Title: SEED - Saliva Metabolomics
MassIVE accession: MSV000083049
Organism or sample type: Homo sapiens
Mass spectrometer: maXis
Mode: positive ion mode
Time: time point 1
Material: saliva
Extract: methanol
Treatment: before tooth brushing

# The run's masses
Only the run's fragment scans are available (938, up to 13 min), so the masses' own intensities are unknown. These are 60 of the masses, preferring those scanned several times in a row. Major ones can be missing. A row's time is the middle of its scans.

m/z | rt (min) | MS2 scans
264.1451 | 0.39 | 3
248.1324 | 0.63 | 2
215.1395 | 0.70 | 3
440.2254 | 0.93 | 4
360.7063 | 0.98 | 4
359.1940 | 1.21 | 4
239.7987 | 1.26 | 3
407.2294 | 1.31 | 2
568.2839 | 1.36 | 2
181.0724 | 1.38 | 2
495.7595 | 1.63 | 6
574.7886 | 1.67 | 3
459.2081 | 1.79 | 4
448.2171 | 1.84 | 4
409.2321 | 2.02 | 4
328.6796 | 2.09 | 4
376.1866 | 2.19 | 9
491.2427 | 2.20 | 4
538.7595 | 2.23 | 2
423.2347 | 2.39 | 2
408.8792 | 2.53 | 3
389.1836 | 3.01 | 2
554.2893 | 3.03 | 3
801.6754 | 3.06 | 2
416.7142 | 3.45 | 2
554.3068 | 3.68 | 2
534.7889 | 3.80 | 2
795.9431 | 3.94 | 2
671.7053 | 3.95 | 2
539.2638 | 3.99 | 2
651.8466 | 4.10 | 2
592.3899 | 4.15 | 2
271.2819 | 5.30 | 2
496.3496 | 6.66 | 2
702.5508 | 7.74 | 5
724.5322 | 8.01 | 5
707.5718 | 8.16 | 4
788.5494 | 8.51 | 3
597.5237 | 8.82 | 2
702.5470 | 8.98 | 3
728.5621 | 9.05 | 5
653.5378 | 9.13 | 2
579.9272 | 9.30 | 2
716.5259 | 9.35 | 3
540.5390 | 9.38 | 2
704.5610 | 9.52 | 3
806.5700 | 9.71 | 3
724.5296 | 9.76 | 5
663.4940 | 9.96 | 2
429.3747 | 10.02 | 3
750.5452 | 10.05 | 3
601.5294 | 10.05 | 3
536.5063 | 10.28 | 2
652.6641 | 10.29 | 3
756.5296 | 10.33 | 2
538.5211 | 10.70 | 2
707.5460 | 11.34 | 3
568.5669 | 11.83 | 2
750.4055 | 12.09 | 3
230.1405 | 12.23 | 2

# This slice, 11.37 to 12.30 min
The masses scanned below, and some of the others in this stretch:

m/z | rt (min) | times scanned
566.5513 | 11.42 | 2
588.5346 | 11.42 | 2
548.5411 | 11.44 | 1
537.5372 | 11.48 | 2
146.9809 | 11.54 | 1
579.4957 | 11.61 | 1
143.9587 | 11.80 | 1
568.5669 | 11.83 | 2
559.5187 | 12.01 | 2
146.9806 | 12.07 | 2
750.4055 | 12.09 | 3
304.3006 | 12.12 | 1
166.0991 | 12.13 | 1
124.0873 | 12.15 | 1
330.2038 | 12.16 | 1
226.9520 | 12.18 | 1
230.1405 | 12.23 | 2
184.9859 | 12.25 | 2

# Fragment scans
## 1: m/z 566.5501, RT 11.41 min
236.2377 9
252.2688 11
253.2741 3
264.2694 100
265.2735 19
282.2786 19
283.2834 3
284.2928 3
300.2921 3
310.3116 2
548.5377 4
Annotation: Level 3: Cer 18:1;O2/18:0 | C36H71NO3 | [M+H]+.
Peak formulas, by exact mass: m/z 236.2377 C16H30N+; m/z 252.2688 C17H34N+; m/z 264.2694 C18H34N+

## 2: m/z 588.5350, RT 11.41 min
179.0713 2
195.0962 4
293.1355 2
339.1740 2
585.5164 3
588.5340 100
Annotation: Appears at about the same time as scan 1, and together they fit one molecule, C36H71NO3, as [M+H]+ there and [M+Na]+ here. From this scan alone: Best ion formula, uncertain: C38H70NO3+. A better scan would help confirm this.

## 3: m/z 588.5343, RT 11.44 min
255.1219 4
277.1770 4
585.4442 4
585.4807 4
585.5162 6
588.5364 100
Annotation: Appears at about the same time as scan 1, and the two masses fit one molecule, C36H71NO3, as [M+H]+ there and [M+Na]+ here. Going by this scan only: Best ion formula, uncertain: C38H70NO3+. A better scan would help confirm this.

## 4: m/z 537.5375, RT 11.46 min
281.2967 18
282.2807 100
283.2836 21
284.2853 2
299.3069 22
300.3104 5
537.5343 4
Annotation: [M+H]+ of C34H68N2O2; a weak lead is N-[2-(hexadecanoylamino)ethyl]hexadecanamide, CCCCCCCCCCCCCCCC(=O)NCCNC(=O)CCCCCCCCCCCCCCC or something close to it. (p = 0.68). Likely class: Fatty Acyls.
Peak formulas, by exact mass: m/z 281.2967 C18H37N2+; m/z 282.2807 C18H36NO+; m/z 299.3069 C18H39N2O+; m/z 537.5343 precursor

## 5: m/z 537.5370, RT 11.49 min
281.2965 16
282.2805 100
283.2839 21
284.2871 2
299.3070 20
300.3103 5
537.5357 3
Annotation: [M+H]+ of C34H68N2O2; a weak lead is N-[2-(hexadecanoylamino)ethyl]hexadecanamide, CCCCCCCCCCCCCCCC(=O)NCCNC(=O)CCCCCCCCCCCCCCC or something close to it. (p = 0.68). Likely class: Fatty Acyls.
Peak formulas, by exact mass: m/z 281.2965 C18H37N2+; m/z 282.2805 C18H36NO+; m/z 299.3070 C18H39N2O+; m/z 537.5357 precursor

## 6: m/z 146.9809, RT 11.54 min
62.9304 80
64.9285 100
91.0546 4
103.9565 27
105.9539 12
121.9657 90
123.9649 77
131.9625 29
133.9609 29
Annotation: Likely inorganic or metal-containing ion. (p = 0.80)

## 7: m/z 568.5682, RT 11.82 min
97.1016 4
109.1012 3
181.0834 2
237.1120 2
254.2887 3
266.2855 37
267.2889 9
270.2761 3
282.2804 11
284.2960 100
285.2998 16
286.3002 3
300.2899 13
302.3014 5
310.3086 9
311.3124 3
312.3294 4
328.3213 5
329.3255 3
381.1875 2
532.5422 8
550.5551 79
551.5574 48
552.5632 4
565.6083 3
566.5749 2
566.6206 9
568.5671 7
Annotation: Best ion formula, uncertain: C36H74NO3+. A better scan would help confirm this. (p = 0.83).
Peak formulas, by exact mass: m/z 266.2855 C18H36N+; m/z 282.2804 C18H36NO+; m/z 284.2960 C18H38NO+; m/z 300.2899 C18H38NO2+; m/z 328.3213 C20H42NO2+; m/z 568.5671 precursor

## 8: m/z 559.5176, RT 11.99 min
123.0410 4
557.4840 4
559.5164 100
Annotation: Best ion formula, uncertain: C34H68N2NaO2+. This ion alone may not settle the call.

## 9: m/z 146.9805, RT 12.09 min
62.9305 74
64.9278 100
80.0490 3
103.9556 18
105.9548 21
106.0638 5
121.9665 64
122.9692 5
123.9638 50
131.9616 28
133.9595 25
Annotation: Likely inorganic or metal-containing ion. (p = 0.80)

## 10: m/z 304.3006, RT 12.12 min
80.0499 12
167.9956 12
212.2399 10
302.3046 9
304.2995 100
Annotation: Ion formula C21H38N+; adduct and structure open.

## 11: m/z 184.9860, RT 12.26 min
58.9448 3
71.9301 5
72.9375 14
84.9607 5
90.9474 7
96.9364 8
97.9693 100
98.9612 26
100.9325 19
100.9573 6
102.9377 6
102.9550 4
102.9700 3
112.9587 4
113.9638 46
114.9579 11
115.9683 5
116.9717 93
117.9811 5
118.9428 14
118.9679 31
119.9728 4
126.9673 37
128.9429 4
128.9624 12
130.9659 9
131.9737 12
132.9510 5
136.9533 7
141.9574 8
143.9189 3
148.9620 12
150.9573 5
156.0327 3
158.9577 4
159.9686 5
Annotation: Likely inorganic or metal-containing ion. (p = 0.80)

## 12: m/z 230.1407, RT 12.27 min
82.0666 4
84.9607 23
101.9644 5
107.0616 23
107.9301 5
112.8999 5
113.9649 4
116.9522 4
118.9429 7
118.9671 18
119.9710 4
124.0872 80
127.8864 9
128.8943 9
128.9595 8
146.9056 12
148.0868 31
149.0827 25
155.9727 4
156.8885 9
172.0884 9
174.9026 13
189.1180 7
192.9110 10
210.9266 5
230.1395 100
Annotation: Best ion formula, uncertain: C12H16N5+. A better scan would help confirm this. (p = 0.88).
Peak formulas, by exact mass: m/z 107.0616 C6H7N2+; m/z 124.0872 C6H10N3+; m/z 148.0868 C8H10N3+ loss of C4H6N2; m/z 149.0827 C7H9N4+ loss of C5H7N; m/z 172.0884 C10H10N3+ loss of C2H6N2; m/z 230.1395 precursor

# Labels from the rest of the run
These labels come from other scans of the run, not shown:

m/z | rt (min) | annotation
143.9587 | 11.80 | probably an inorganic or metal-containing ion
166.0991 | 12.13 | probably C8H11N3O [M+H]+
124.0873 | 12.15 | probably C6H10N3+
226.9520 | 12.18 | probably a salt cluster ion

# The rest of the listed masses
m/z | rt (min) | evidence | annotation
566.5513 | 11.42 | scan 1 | Cer 18:1;O2/18:0, C36H71NO3 [M+H]+
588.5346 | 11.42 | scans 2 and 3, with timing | tentatively C38H70NO3+, though it may just be [M+Na]+ of the molecule that gives 566.5513 (Cer 18:1;O2/18:0)
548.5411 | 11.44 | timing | probably [M+H-H2O]+ of the molecule that gives 566.5513 (Cer 18:1;O2/18:0)
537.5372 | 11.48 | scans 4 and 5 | tentatively N-[2-(hexadecanoylamino)ethyl]hexadecanamide or an isomer, C34H68N2O2 [M+H]+, usually a lab contaminant
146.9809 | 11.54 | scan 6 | probably an inorganic or metal-containing ion
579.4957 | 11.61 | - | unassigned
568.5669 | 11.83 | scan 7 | tentatively C36H74NO3+
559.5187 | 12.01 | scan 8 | tentatively C34H68N2NaO2+
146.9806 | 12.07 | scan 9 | probably an inorganic or metal-containing ion
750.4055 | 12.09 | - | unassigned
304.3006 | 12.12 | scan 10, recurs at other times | probably C21H38N+ (perhaps background, or a peak's tail)
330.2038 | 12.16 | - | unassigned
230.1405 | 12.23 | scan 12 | tentatively C12H16N5+
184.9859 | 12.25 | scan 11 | probably an inorganic or metal-containing ion

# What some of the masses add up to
- At 11.42 min, 2 masses probably come from one molecule, Cer 18:1;O2/18:0 (C36H71NO3): 566.5513 [M+H]+ and 548.5411 [M+H-H2O]+.